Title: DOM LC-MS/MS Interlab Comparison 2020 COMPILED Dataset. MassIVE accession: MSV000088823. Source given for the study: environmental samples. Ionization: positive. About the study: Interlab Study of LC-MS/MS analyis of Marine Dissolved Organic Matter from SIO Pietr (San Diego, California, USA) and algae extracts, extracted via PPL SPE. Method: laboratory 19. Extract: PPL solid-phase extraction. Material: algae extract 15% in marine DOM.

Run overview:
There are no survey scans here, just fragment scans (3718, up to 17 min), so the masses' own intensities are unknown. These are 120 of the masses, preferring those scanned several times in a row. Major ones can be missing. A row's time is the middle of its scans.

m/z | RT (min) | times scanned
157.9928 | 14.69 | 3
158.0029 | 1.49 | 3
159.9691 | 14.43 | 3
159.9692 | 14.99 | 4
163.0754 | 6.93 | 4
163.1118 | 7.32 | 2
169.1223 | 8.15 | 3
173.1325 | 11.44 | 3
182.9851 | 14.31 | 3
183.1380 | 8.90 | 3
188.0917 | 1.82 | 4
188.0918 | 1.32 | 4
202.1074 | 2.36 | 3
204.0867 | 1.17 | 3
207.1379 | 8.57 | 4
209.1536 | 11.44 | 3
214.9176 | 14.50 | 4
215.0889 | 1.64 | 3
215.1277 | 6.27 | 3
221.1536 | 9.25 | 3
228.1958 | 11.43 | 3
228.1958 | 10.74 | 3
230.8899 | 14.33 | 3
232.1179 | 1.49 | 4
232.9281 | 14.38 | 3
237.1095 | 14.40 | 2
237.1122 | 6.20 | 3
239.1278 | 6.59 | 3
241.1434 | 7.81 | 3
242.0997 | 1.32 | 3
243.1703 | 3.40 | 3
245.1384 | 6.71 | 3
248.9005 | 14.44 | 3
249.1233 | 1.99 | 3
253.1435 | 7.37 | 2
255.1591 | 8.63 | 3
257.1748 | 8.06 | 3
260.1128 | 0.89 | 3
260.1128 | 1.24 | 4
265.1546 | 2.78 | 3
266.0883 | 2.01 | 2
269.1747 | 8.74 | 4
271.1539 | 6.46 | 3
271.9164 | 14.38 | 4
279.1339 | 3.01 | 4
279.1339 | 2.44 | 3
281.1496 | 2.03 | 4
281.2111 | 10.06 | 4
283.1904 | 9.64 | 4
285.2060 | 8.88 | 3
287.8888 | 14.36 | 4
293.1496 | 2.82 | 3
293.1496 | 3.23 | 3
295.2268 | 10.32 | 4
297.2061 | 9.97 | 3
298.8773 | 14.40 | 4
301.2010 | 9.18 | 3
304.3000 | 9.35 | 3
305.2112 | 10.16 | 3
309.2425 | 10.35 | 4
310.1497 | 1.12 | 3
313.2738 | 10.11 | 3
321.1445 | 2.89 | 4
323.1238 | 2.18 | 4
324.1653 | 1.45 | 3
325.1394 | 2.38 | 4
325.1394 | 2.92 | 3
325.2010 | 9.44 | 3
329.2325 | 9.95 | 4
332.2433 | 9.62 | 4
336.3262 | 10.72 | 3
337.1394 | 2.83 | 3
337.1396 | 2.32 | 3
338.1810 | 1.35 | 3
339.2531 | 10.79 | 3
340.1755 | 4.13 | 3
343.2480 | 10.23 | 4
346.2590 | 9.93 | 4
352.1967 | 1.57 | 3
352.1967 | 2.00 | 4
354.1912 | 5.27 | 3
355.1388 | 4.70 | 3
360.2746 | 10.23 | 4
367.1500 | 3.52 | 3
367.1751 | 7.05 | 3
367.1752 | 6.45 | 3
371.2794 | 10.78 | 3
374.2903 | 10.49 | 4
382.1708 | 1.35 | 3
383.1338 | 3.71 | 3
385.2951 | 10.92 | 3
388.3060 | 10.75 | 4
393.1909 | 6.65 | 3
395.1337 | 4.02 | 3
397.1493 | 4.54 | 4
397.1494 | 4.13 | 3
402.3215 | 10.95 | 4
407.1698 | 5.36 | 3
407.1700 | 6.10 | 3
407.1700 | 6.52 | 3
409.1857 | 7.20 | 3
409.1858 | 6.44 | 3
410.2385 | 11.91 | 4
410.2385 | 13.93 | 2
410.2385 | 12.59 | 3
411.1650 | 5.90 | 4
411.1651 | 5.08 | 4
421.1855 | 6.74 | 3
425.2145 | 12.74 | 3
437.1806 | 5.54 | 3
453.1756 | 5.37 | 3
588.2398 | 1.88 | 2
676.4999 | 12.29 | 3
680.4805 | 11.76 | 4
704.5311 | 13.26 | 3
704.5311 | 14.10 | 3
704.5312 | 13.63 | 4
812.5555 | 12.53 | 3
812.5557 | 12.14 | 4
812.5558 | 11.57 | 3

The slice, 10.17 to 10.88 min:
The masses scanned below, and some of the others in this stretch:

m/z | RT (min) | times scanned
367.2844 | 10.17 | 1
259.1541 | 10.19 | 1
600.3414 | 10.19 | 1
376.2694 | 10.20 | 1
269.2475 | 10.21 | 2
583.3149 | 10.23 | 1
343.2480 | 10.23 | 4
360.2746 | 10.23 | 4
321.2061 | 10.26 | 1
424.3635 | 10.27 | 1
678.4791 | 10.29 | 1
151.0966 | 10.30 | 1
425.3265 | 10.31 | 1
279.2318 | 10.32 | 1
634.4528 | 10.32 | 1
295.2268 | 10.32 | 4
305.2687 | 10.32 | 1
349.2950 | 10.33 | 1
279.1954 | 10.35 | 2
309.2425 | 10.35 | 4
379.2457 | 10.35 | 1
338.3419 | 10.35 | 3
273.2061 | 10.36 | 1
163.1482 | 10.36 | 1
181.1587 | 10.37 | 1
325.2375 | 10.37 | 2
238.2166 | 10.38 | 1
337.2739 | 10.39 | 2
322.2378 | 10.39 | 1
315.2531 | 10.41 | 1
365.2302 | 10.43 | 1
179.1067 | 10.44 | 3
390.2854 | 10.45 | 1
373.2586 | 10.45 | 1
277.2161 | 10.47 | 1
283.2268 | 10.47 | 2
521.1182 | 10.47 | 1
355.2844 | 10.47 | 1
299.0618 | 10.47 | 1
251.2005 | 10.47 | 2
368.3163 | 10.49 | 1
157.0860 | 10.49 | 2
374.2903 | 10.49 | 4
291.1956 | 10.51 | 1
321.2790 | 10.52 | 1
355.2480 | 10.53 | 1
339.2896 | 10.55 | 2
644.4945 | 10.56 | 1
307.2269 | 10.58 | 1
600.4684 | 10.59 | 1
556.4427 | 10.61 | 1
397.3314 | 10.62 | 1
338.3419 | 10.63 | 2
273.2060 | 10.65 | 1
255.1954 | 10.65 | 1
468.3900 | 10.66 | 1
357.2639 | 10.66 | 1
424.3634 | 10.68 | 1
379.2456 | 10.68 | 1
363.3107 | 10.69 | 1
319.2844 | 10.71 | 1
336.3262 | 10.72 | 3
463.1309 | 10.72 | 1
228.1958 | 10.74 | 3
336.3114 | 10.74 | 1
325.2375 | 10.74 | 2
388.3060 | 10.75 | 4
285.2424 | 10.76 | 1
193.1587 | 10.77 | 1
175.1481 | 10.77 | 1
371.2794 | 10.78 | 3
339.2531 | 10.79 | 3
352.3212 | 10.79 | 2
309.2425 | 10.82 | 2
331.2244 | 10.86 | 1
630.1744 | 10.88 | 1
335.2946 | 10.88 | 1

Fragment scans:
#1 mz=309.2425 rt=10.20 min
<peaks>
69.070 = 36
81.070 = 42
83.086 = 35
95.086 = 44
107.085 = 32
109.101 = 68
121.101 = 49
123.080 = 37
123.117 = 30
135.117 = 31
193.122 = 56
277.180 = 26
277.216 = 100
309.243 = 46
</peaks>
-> Composition C19H33O3+; not identified further.
Peaks: 69.070 = C5H9+ | 81.070 = C6H9+ | 83.086 = C6H11+ | 95.086 = C7H11+ | 107.085 = C8H11+ | 109.101 = C8H13+ | 123.117 = C9H15+ | 135.117 = C10H15+ | 193.122 = C12H17O2+ | 277.216 = C18H29O2+ (CH4O lost) | 309.243 = C19H33O3+ precursor

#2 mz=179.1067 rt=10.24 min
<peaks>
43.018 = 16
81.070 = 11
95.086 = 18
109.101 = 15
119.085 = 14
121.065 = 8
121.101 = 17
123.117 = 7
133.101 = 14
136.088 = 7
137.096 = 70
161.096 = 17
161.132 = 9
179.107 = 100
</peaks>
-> Composition C11H15O2+; not identified further.
Peaks: 43.018 = C2H3O+ | 81.070 = C6H9+ (C5H6O2 lost) | 95.086 = C7H11+ (C4H4O2 lost) | 109.101 = C8H13+ (C3H2O2 lost) | 119.085 = C9H11+ (C2H4O2 lost) | 121.065 = C8H9O+ (C3H6O lost) | 123.117 = C9H15+ (C2O2 lost) | 133.101 = C10H13+ (CH2O2 lost) | 137.096 = C9H13O+ (C2H2O lost) | 161.096 = C11H13O+ (H2O lost) | 179.107 = C11H15O2+ precursor

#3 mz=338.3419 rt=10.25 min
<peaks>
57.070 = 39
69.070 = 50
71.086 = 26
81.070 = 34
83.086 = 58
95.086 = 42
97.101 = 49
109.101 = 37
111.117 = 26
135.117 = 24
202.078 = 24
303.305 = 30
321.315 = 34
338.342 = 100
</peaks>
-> C22H44NO+; most likely C22H43NO as [M+H]+. No structure assigned.
Peaks: 57.070 = C4H9+ | 69.070 = C5H9+ | 71.086 = C5H11+ | 81.070 = C6H9+ | 83.086 = C6H11+ | 95.086 = C7H11+ | 97.101 = C7H13+ | 109.101 = C8H13+ | 111.117 = C8H15+ | 135.117 = C10H15+ | 303.305 = C22H39+ (H2O + NH3 lost) | 321.315 = C22H41O+ (NH3 lost) | 338.342 = C22H44NO+ precursor

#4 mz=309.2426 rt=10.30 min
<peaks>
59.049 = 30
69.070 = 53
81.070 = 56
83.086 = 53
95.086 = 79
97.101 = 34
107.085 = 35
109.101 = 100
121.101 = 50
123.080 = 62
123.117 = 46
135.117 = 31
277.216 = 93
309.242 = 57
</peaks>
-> A weak lead: FA 18:3;O methyl ester, C19H32O3, [M+H]+.
Peaks: 59.049 = C3H7O+ | 69.070 = C5H9+ | 81.070 = C6H9+ | 83.086 = C6H11+ | 95.086 = C7H11+ | 97.101 = C7H13+ | 107.085 = C8H11+ | 109.101 = C8H13+ | 123.117 = C9H15+ | 135.117 = C10H15+ | 277.216 = C18H29O2+ (CH4O lost) | 309.242 = C19H33O3+ precursor

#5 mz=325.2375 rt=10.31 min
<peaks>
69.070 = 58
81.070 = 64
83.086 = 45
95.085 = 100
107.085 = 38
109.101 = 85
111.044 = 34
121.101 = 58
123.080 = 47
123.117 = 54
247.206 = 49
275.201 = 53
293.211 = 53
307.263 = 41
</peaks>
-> Composition C19H33O4+; not identified further.
Peaks: 69.070 = C5H9+ | 81.070 = C6H9+ | 83.086 = C6H11+ | 95.085 = C7H11+ | 107.085 = C8H11+ | 109.101 = C8H13+ | 111.044 = C6H7O2+ | 123.117 = C9H15+ | 247.206 = C17H27O+ (C2H6O3 lost) | 275.201 = C18H27O2+ | 293.211 = C18H29O3+ (CH4O lost)

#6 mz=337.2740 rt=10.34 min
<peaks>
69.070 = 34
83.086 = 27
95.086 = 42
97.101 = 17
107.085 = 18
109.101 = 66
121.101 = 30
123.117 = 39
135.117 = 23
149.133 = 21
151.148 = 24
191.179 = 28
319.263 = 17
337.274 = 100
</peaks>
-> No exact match. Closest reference: FA 18:2 ([M+H]+ 281.2475), shifted by +56.0262 (+C3H4O). So [M+H]+ of C21H36O3. Treat the relationship as a lead only.
Peaks: 69.070 = C5H9+ | 83.086 = C6H11+ | 95.086 = C7H11+ | 97.101 = C7H13+ | 107.085 = C8H11+ | 109.101 = C8H13+ | 123.117 = C9H15+ | 135.117 = C10H15+ | 149.133 = C11H17+ | 151.148 = C11H19+ | 319.263 = C21H35O2+ (H2O lost) | 337.274 = C21H37O3+ precursor

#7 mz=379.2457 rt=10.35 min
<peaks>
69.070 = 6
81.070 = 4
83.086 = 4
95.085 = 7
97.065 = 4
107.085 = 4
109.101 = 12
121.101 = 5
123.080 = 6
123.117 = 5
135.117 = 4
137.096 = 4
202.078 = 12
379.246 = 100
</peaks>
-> Composition C20H36NaO5+; not identified further. This ion alone may not settle the call.
Peaks: 69.070 = C5H9+ | 81.070 = C6H9+ | 83.086 = C6H11+ | 95.085 = C7H11+ | 97.065 = C6H9O+ | 107.085 = C8H11+ | 109.101 = C8H13+ | 123.117 = C9H15+ | 135.117 = C10H15+ | 137.096 = C9H13O+ | 379.246 = C20H36NaO5+ precursor

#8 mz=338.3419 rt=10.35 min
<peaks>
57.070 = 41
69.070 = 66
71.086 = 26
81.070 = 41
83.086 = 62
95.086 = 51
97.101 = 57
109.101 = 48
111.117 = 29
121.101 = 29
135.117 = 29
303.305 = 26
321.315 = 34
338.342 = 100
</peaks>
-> C22H44NO+; most likely C22H43NO as [M+H]+. No structure assigned. Class: Fatty Acyls.
Peaks: 57.070 = C4H9+ | 69.070 = C5H9+ | 71.086 = C5H11+ | 81.070 = C6H9+ | 83.086 = C6H11+ | 95.086 = C7H11+ | 97.101 = C7H13+ | 109.101 = C8H13+ | 111.117 = C8H15+ | 135.117 = C10H15+ | 303.305 = C22H39+ (H2O + NH3 lost) | 321.315 = C22H41O+ (NH3 lost) | 338.342 = C22H44NO+ precursor

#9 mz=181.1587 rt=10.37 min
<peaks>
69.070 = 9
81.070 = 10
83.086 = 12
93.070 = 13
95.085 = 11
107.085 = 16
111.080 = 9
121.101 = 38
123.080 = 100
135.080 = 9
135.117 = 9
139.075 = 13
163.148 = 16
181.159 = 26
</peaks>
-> Composition C12H21O+; not identified further.
Peaks: 69.070 = C5H9+ | 81.070 = C6H9+ | 83.086 = C6H11+ (C6H10O lost) | 93.070 = C7H9+ (C5H12O lost) | 95.085 = C7H11+ (C5H10O lost) | 107.085 = C8H11+ (C4H10O lost) | 111.080 = C7H11O+ (C5H10 lost) | 135.117 = C10H15+ (C2H6O lost) | 163.148 = C12H19+ (H2O lost) | 181.159 = C12H21O+ precursor

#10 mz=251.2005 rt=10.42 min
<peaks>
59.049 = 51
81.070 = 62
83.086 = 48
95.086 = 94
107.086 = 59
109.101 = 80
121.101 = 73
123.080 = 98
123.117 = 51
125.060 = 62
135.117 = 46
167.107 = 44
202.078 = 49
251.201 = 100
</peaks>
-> Composition C16H27O2+; not identified further.
Peaks: 59.049 = C3H7O+ | 81.070 = C6H9+ | 83.086 = C6H11+ | 95.086 = C7H11+ | 107.086 = C8H11+ | 109.101 = C8H13+ | 123.117 = C9H15+ | 125.060 = C7H9O2+ | 135.117 = C10H15+ | 167.107 = C10H15O2+ (C6H12 lost) | 251.201 = C16H27O2+ precursor

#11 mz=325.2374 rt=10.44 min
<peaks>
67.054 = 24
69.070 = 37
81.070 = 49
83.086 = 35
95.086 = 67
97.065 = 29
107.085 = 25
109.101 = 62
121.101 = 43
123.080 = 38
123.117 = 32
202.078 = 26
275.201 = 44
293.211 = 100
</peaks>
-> Composition C19H33O4+; not identified further.
Peaks: 67.054 = C5H7+ | 69.070 = C5H9+ | 81.070 = C6H9+ | 83.086 = C6H11+ | 95.086 = C7H11+ | 97.065 = C6H9O+ | 107.085 = C8H11+ | 109.101 = C8H13+ | 123.117 = C9H15+ | 275.201 = C18H27O2+ | 293.211 = C18H29O3+ (CH4O lost)

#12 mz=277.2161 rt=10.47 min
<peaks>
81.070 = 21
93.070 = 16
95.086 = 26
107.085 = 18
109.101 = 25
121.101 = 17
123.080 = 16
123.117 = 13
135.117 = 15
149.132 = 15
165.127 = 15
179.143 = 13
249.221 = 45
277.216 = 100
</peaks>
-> Composition C18H29O2+; not identified further.
Peaks: 81.070 = C6H9+ | 93.070 = C7H9+ | 95.086 = C7H11+ | 107.085 = C8H11+ | 109.101 = C8H13+ | 123.117 = C9H15+ | 135.117 = C10H15+ | 149.132 = C11H17+ | 165.127 = C11H17O+ | 179.143 = C12H19O+ (C6H10O lost) | 249.221 = C17H29O+ (CO lost) | 277.216 = C18H29O2+ precursor

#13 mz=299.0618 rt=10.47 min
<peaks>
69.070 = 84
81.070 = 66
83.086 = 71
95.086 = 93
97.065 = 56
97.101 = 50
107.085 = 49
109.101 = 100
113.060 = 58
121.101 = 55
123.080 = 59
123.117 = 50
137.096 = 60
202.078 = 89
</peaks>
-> Fragments with one fitting formula: 113.060 C6H9O2+, 97.101 C7H13+, 97.065 C6H9O+, 95.086 C7H11+, 83.086 C6H11+, 81.070 C6H9+, 69.070 C5H9+. Formula candidates: C12H16N2O3PS+ 0.15.

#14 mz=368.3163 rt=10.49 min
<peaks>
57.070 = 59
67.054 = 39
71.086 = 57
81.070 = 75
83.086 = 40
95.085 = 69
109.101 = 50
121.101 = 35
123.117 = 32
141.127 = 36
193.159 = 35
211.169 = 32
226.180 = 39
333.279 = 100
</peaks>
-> C22H42NO3+; most likely C22H41NO3 as [M+H]+. No structure assigned.
Peaks: 57.070 = C4H9+ | 67.054 = C5H7+ | 71.086 = C5H11+ | 81.070 = C6H9+ | 83.086 = C6H11+ | 95.085 = C7H11+ | 109.101 = C8H13+ | 123.117 = C9H15+ | 141.127 = C9H17O+ | 193.159 = C13H21O+ | 211.169 = C13H23O2+ | 226.180 = C13H24NO2+ | 333.279 = C22H37O2+ (H2O + NH3 lost)

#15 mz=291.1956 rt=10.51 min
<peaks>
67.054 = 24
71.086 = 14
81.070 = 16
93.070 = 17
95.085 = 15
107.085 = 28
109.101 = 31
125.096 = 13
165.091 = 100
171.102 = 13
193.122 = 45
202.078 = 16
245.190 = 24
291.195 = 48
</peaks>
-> Composition C18H27O3+; not identified further.
Peaks: 67.054 = C5H7+ | 71.086 = C5H11+ | 81.070 = C6H9+ | 93.070 = C7H9+ | 95.085 = C7H11+ | 107.085 = C8H11+ | 109.101 = C8H13+ | 125.096 = C8H13O+ | 165.091 = C10H13O2+ | 171.102 = C9H15O3+ | 193.122 = C12H17O2+ (C6H10O lost) | 245.190 = C17H25O+ (CH2O2 lost) | 291.195 = C18H27O3+ precursor

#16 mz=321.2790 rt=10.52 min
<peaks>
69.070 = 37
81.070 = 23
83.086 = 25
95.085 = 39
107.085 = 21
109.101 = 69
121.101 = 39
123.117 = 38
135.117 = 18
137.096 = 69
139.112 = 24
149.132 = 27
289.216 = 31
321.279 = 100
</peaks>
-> Composition C21H37O2+; not identified further.
Peaks: 69.070 = C5H9+ | 81.070 = C6H9+ | 83.086 = C6H11+ | 95.085 = C7H11+ | 107.085 = C8H11+ | 109.101 = C8H13+ | 123.117 = C9H15+ | 135.117 = C10H15+ | 137.096 = C9H13O+ | 139.112 = C9H15O+ | 149.132 = C11H17+ | 321.279 = C21H37O2+ precursor

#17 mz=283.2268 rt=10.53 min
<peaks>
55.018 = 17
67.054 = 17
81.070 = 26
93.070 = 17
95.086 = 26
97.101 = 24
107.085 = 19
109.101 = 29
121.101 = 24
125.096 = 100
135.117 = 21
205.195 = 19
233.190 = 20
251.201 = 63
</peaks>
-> A weak lead: FA 16:2;O methyl ester, C17H30O3, [M+H]+.
Peaks: 55.018 = C3H3O+ | 67.054 = C5H7+ | 81.070 = C6H9+ | 93.070 = C7H9+ | 95.086 = C7H11+ | 97.101 = C7H13+ | 107.085 = C8H11+ | 109.101 = C8H13+ | 125.096 = C8H13O+ | 135.117 = C10H15+ | 205.195 = C15H25+ (C2H6O3 lost) | 233.190 = C16H25O+ | 251.201 = C16H27O2+ (CH4O lost)

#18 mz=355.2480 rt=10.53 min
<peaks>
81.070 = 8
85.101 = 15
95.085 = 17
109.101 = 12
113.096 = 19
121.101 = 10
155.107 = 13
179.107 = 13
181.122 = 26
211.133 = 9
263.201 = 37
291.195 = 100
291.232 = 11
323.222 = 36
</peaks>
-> C20H35O5+; most likely C20H34O5 as [M+H]+. No structure assigned.
Peaks: 81.070 = C6H9+ | 85.101 = C6H13+ | 95.085 = C7H11+ | 109.101 = C8H13+ | 113.096 = C7H13O+ | 155.107 = C9H15O2+ | 179.107 = C11H15O2+ | 181.122 = C11H17O2+ | 211.133 = C12H19O3+ | 263.201 = C17H27O2+ (C3H8O3 lost) | 291.195 = C18H27O3+ | 291.232 = C19H31O2+ (CH2O2 + H2O lost) | 323.222 = C19H31O4+ (CH4O lost)

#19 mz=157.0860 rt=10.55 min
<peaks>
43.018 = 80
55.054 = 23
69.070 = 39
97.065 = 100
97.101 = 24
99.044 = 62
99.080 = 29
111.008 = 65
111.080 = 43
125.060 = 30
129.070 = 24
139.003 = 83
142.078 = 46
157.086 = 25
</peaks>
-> C8H13O3+; most likely C8H12O3 as [M+H]+. No structure assigned.
Peaks: 43.018 = C2H3O+ | 55.054 = C4H7+ | 69.070 = C5H9+ (C3H4O3 lost) | 97.065 = C6H9O+ (C2H4O2 lost) | 99.044 = C5H7O2+ (C3H6O lost) | 99.080 = C6H11O+ (C2H2O2 lost) | 111.080 = C7H11O+ (CH2O2 lost) | 125.060 = C7H9O2+ (CH4O lost) | 157.086 = C8H13O3+ precursor

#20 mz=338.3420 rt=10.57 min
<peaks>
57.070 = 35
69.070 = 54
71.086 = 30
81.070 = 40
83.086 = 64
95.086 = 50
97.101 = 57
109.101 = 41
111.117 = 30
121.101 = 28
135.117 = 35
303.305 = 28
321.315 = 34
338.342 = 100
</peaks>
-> C22H44NO+; most likely C22H43NO as [M+H]+. No structure assigned.
Peaks: 57.070 = C4H9+ | 69.070 = C5H9+ | 71.086 = C5H11+ | 81.070 = C6H9+ | 83.086 = C6H11+ | 95.086 = C7H11+ | 97.101 = C7H13+ | 109.101 = C8H13+ | 111.117 = C8H15+ | 135.117 = C10H15+ | 303.305 = C22H39+ (H2O + NH3 lost) | 321.315 = C22H41O+ (NH3 lost) | 338.342 = C22H44NO+ precursor

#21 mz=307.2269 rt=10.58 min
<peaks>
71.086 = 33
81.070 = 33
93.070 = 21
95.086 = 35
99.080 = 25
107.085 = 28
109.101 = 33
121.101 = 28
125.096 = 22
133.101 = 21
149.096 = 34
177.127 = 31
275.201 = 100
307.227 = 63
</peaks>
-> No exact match. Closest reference: FA 18:2;O3 ([M+H-2H2O]+ 293.2111), shifted by +14.0157 (+CH2). That gives C19H31O3+. Suggests one more CH2 (methylated form or homolog). The link is tentative.
Peaks: 81.070 = C6H9+ | 93.070 = C7H9+ | 95.086 = C7H11+ | 107.085 = C8H11+ | 109.101 = C8H13+ | 125.096 = C8H13O+ | 133.101 = C10H13+ | 149.096 = C10H13O+ | 177.127 = C12H17O+ | 275.201 = C18H27O2+ (CH4O lost) | 307.227 = C19H31O3+ precursor

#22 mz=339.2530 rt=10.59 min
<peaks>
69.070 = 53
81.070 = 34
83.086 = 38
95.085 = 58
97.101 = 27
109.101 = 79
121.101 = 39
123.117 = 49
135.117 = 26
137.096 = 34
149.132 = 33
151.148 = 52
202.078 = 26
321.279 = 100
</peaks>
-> Composition C20H35O4+; not identified further.
Peaks: 69.070 = C5H9+ | 81.070 = C6H9+ | 83.086 = C6H11+ | 95.085 = C7H11+ | 97.101 = C7H13+ | 109.101 = C8H13+ | 123.117 = C9H15+ | 135.117 = C10H15+ | 137.096 = C9H13O+ | 149.132 = C11H17+ | 151.148 = C11H19+

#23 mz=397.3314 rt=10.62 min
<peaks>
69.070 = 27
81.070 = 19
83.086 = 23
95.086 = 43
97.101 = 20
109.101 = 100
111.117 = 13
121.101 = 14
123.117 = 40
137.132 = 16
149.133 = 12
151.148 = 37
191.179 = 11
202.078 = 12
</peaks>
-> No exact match. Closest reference: FA 22:1 ([M+H]+ 339.3258), shifted by +58.0055 (+C2H2O2). So [M+H]+ of C24H44O4. The scaffold is a hypothesis.
Peaks: 69.070 = C5H9+ | 81.070 = C6H9+ | 83.086 = C6H11+ | 95.086 = C7H11+ | 97.101 = C7H13+ | 109.101 = C8H13+ | 111.117 = C8H15+ | 123.117 = C9H15+ | 137.132 = C10H17+ | 149.133 = C11H17+ | 151.148 = C11H19+ | 191.179 = C14H23+

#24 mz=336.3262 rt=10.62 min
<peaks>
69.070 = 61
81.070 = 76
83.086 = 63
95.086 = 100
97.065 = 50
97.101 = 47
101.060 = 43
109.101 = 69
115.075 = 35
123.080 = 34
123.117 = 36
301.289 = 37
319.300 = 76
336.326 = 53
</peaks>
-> A weak lead: FA 22:2 amide, C22H41NO, [M+H]+.
Peaks: 69.070 = C5H9+ | 81.070 = C6H9+ | 83.086 = C6H11+ | 95.086 = C7H11+ | 97.065 = C6H9O+ | 97.101 = C7H13+ | 109.101 = C8H13+ | 123.117 = C9H15+ | 301.289 = C22H37+ (H2O + NH3 lost) | 319.300 = C22H39O+ (NH3 lost) | 336.326 = C22H42NO+ precursor

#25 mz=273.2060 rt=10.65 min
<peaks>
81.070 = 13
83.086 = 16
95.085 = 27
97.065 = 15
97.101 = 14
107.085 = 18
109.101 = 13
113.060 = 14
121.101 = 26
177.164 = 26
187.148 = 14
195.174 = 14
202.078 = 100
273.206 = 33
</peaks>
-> Composition C15H29O4+; not identified further.
Peaks: 81.070 = C6H9+ | 83.086 = C6H11+ | 95.085 = C7H11+ | 97.065 = C6H9O+ | 97.101 = C7H13+ | 107.085 = C8H11+ | 109.101 = C8H13+ | 113.060 = C6H9O2+ | 177.164 = C13H21+ | 187.148 = C14H19+ | 195.174 = C13H23O+ (C2H6O3 lost) | 273.206 = C15H29O4+ precursor

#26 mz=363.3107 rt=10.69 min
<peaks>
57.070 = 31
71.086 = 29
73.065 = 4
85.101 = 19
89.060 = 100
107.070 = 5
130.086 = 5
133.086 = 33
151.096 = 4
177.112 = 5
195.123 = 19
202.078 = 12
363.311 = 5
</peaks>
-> Putatively 3,6,9,12-Tetraoxatetracosan-1-ol (C20H42O5, [M+H]+): CCCCCCCCCCCCOCCOCCOCCOCCO Branching and double-bond position are not determined by this spectrum.
Peaks: 57.070 = C4H9+ | 71.086 = C5H11+ | 73.065 = C4H9O+ | 85.101 = C6H13+ | 107.070 = C4H11O3+ | 151.096 = C6H15O4+ | 195.123 = C8H19O5+ | 363.311 = C20H43O5+ precursor

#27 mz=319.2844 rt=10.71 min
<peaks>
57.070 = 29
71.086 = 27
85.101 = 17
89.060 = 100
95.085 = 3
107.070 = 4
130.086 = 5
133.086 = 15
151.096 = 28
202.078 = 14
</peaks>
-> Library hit: Triethylene Glycol Monododecyl Ether; C18H38O4; [M+H]+; CCCCCCCCCCCCOCCOCCOCCO. Branching and double-bond position are not determined by this spectrum.
Peaks: 57.070 = C4H9+ | 71.086 = C5H11+ | 85.101 = C6H13+ | 107.070 = C4H11O3+ | 151.096 = C6H15O4+

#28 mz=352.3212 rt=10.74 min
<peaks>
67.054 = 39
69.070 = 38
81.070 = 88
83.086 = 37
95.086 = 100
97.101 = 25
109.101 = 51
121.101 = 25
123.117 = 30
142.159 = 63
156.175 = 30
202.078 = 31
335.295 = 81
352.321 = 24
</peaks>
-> Composition C22H42NO2+; not identified further.
Peaks: 67.054 = C5H7+ | 69.070 = C5H9+ | 81.070 = C6H9+ | 83.086 = C6H11+ | 95.086 = C7H11+ | 97.101 = C7H13+ | 109.101 = C8H13+ | 123.117 = C9H15+ | 142.159 = C9H20N+ | 156.175 = C10H22N+ | 335.295 = C22H39O2+ (NH3 lost) | 352.321 = C22H42NO2+ precursor

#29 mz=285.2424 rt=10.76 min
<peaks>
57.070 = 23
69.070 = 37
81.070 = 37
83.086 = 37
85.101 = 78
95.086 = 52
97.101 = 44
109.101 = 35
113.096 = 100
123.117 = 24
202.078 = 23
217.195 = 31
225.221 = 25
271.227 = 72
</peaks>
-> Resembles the [M+H]+ spectrum of Methyl 12-hydroxyoctadecanoate (CCCCCCC(O)CCCCCCCCCCC(=O)OC, m/z 315.2894); the precursor differs by -C2H6. Likely C17H32O3, observed as [M+H]+. The link is tentative.
Peaks: 57.070 = C4H9+ | 69.070 = C5H9+ | 81.070 = C6H9+ | 83.086 = C6H11+ | 85.101 = C6H13+ | 95.086 = C7H11+ | 97.101 = C7H13+ | 109.101 = C8H13+ | 123.117 = C9H15+ | 217.195 = C16H25+

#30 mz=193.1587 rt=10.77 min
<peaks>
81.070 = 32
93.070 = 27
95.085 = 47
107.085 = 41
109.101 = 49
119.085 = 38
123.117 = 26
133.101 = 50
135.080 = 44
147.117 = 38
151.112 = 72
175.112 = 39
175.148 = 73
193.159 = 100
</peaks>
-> Composition C13H21O+; not identified further. May be an in-source fragment.
Peaks: 81.070 = C6H9+ | 93.070 = C7H9+ | 95.085 = C7H11+ (C6H10O lost) | 107.085 = C8H11+ (C5H10O lost) | 109.101 = C8H13+ (C5H8O lost) | 119.085 = C9H11+ (C4H10O lost) | 123.117 = C9H15+ (C4H6O lost) | 133.101 = C10H13+ (C3H8O lost) | 135.080 = C9H11O+ (C4H10 lost) | 147.117 = C11H15+ (C2H6O lost) | 151.112 = C10H15O+ (C3H6 lost) | 175.148 = C13H19+ (H2O lost) | 193.159 = C13H21O+ precursor

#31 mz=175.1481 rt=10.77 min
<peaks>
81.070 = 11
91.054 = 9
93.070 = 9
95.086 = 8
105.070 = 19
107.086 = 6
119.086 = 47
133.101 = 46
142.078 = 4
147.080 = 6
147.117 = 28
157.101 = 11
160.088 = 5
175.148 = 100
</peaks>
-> Composition C13H19+; not identified further. May be an in-source fragment.
Peaks: 81.070 = C6H9+ (C7H10 lost) | 91.054 = C7H7+ (C6H12 lost) | 93.070 = C7H9+ (C6H10 lost) | 95.086 = C7H11+ (C6H8 lost) | 105.070 = C8H9+ (C5H10 lost) | 107.086 = C8H11+ (C5H8 lost) | 119.086 = C9H11+ (C4H8 lost) | 133.101 = C10H13+ (C3H6 lost) | 147.117 = C11H15+ (C2H4 lost) | 175.148 = C13H19+ precursor

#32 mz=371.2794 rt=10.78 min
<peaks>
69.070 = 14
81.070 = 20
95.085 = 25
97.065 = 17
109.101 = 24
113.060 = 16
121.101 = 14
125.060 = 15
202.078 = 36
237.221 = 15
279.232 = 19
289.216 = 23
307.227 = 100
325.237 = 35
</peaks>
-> C21H39O5+; most likely C21H38O5 as [M+H]+. No structure assigned.
Peaks: 69.070 = C5H9+ | 81.070 = C6H9+ | 95.085 = C7H11+ | 97.065 = C6H9O+ | 109.101 = C8H13+ | 113.060 = C6H9O2+ | 125.060 = C7H9O2+ | 237.221 = C16H29O+ | 279.232 = C18H31O2+ (C3H8O3 lost) | 289.216 = C19H29O2+ | 307.227 = C19H31O3+ | 325.237 = C19H33O4+ (C2H6O lost)

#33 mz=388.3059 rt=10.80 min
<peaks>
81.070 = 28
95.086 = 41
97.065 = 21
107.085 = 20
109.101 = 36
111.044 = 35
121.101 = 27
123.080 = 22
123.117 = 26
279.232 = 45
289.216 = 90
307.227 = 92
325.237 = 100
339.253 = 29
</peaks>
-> Elutes with scan 32, and together they fit one molecule, C21H38O5, as [M+H]+ there and [M+NH4]+ here. The ion is then C21H42NO5+.
Peaks: 81.070 = C6H9+ | 95.086 = C7H11+ | 97.065 = C6H9O+ | 107.085 = C8H11+ | 109.101 = C8H13+ | 111.044 = C6H7O2+ | 123.117 = C9H15+ | 279.232 = C18H31O2+ | 289.216 = C19H29O2+ | 307.227 = C19H31O3+ | 325.237 = C19H33O4+ | 339.253 = C20H35O4+

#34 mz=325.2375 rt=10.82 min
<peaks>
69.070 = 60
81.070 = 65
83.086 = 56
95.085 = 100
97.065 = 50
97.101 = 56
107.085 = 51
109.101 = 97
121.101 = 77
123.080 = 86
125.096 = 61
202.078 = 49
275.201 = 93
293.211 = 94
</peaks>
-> Composition C19H33O4+; not identified further.
Peaks: 69.070 = C5H9+ | 81.070 = C6H9+ | 83.086 = C6H11+ | 95.085 = C7H11+ | 97.065 = C6H9O+ | 97.101 = C7H13+ | 107.085 = C8H11+ | 109.101 = C8H13+ | 125.096 = C8H13O+ | 275.201 = C18H27O2+ | 293.211 = C18H29O3+ (CH4O lost)

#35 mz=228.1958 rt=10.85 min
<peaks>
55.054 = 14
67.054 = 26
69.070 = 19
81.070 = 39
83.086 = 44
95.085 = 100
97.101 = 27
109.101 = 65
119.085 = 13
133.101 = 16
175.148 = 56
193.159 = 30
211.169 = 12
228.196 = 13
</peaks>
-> Composition C13H26NO2+; not identified further.
Peaks: 55.054 = C4H7+ | 67.054 = C5H7+ | 69.070 = C5H9+ | 81.070 = C6H9+ | 83.086 = C6H11+ | 95.085 = C7H11+ | 97.101 = C7H13+ | 109.101 = C8H13+ | 119.085 = C9H11+ | 133.101 = C10H13+ | 175.148 = C13H19+ (2 H2O + NH3 lost) | 193.159 = C13H21O+ (H2O + NH3 lost) | 211.169 = C13H23O2+ (NH3 lost) | 228.196 = C13H26NO2+ precursor

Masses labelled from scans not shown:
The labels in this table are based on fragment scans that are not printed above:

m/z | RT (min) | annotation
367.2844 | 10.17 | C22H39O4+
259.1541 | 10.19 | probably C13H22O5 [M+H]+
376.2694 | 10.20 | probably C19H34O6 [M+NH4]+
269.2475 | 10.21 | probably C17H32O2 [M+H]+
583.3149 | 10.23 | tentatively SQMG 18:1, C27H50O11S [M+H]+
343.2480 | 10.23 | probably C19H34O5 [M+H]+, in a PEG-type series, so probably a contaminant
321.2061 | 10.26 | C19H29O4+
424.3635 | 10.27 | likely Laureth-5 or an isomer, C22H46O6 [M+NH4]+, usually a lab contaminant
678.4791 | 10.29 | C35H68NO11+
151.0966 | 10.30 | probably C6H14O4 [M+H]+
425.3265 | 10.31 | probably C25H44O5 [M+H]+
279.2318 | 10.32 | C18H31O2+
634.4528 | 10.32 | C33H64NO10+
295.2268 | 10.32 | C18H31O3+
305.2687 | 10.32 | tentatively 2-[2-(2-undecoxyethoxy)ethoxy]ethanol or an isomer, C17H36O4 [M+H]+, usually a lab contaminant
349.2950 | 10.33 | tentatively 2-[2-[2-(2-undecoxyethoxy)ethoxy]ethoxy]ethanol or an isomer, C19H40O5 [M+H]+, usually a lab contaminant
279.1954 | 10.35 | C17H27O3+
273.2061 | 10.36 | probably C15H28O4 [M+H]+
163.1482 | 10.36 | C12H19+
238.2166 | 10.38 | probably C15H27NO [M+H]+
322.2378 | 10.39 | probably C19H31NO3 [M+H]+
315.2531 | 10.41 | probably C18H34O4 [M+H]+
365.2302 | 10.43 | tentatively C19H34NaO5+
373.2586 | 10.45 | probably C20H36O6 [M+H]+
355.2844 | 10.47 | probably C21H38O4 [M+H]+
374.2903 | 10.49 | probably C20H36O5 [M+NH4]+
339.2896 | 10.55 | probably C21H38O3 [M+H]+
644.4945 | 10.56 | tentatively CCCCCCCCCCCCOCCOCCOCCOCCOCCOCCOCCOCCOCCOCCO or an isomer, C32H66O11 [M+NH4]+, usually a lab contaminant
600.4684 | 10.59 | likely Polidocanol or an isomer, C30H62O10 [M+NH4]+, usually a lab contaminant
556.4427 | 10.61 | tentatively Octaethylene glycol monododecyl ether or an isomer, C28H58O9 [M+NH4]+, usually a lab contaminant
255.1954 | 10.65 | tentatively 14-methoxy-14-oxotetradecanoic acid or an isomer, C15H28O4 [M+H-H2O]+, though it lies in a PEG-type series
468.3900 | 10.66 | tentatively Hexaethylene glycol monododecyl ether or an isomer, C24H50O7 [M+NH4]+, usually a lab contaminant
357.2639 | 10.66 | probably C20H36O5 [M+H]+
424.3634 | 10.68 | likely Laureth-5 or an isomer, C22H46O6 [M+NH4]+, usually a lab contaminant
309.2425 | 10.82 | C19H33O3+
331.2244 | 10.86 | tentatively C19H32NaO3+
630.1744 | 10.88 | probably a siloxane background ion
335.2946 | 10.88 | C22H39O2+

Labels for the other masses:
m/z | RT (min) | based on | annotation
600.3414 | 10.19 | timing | probably [M+NH4]+ of the molecule that gives 583.3149 (tentatively SQMG 18:1)
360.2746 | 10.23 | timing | probably [M+NH4]+ of the molecule that gives 343.2480 (C19H34O5), in a PEG-type series, so probably a contaminant
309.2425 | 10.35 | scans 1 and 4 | tentatively FA 18:3;O methyl ester, C19H32O3 [M+H]+
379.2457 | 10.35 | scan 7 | probably C20H36NaO5+
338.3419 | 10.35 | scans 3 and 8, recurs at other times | probably C22H43NO [M+H]+ (perhaps background, or a peak's tail)
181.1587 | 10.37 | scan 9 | C12H21O+
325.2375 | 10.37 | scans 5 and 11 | C19H33O4+
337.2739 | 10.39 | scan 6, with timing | probably [M+H-H2O]+ of the molecule that gives 355.2844 (C21H38O4)
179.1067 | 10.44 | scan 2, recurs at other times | C11H15O2+ (perhaps background, or a peak's tail)
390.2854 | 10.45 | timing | probably [M+NH4]+ of the molecule that gives 373.2586 (C20H36O6)
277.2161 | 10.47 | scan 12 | C18H29O2+
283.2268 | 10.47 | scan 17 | tentatively FA 16:2;O methyl ester, C17H30O3 [M+H]+
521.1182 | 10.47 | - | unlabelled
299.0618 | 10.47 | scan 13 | unlabelled
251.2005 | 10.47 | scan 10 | C16H27O2+
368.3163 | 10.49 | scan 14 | probably C22H41NO3 [M+H]+
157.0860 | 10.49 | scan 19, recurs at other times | probably C8H12O3 [M+H]+ (perhaps background, or a peak's tail)
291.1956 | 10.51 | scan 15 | C18H27O3+
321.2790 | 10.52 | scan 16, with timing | probably [M+H-H2O]+ of the molecule that gives 339.2896 (C21H38O3)
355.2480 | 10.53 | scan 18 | probably C20H34O5 [M+H]+, in a PEG-type series, so probably a contaminant
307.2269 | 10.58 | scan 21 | C19H31O3+
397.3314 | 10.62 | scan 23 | probably C24H44O4 [M+H]+
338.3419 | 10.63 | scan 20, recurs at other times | probably C22H43NO [M+H]+ (perhaps background, or a peak's tail)
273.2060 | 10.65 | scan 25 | C15H29O4+
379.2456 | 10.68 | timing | probably [M+Na]+ of the molecule that gives 357.2639 (C20H36O5)
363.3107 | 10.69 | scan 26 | putatively 3,6,9,12-Tetraoxatetracosan-1-ol or an isomer, C20H42O5 [M+H]+, usually a lab contaminant
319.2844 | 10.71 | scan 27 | putatively Triethylene Glycol Monododecyl Ether or an isomer, C18H38O4 [M+H]+, usually a lab contaminant
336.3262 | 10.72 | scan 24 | tentatively FA 22:2 amide, C22H41NO [M+H]+, usually a lab contaminant
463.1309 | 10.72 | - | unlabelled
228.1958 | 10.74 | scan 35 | C13H26NO2+
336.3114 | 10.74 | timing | probably [M+NH4]+ of the molecule that gives 319.2844 (putatively Triethylene Glycol Monododecyl Ether or an isomer), usually a lab contaminant
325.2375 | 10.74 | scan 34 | C19H33O4+
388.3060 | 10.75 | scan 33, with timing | probably [M+NH4]+ of the molecule that gives 371.2794 (C21H38O5)
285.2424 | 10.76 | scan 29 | probably C17H32O3 [M+H]+
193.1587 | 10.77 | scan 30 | C13H21O+
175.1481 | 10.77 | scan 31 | C13H19+
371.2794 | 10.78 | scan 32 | probably C21H38O5 [M+H]+
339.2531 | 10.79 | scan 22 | C20H35O4+
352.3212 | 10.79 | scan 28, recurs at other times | C22H42NO2+ (perhaps background, or a peak's tail)

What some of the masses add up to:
- At 10.23 min, 2 masses probably come from one molecule, tentatively SQMG 18:1 (C27H50O11S): 583.3149 [M+H]+ and 600.3414 [M+NH4]+.
- At 10.23 min, 2 masses probably come from one molecule, C19H34O5, in a PEG-type series, so probably a contaminant: 343.2480 [M+H]+ and 360.2746 [M+NH4]+.
- At 10.45 min, 2 masses probably come from one molecule, C20H36O6: 373.2586 [M+H]+ and 390.2854 [M+NH4]+.
- At 10.47 min, 2 masses probably come from one molecule, C21H38O4: 355.2844 [M+H]+ and 337.2739 [M+H-H2O]+.
- At 10.55 min, 2 masses probably come from one molecule, C21H38O3: 339.2896 [M+H]+ and 321.2790 [M+H-H2O]+.
- At 10.66 min, 2 masses probably come from one molecule, C20H36O5: 357.2639 [M+H]+ and 379.2456 [M+Na]+.
- At 10.71 min, 2 masses probably come from one molecule, putatively Triethylene Glycol Monododecyl Ether or an isomer (C18H38O4), usually a lab contaminant: 319.2844 [M+H]+ and 336.3114 [M+NH4]+.
- At 10.78 min, 2 masses probably come from one molecule, C21H38O5: 371.2794 [M+H]+ and 388.3060 [M+NH4]+.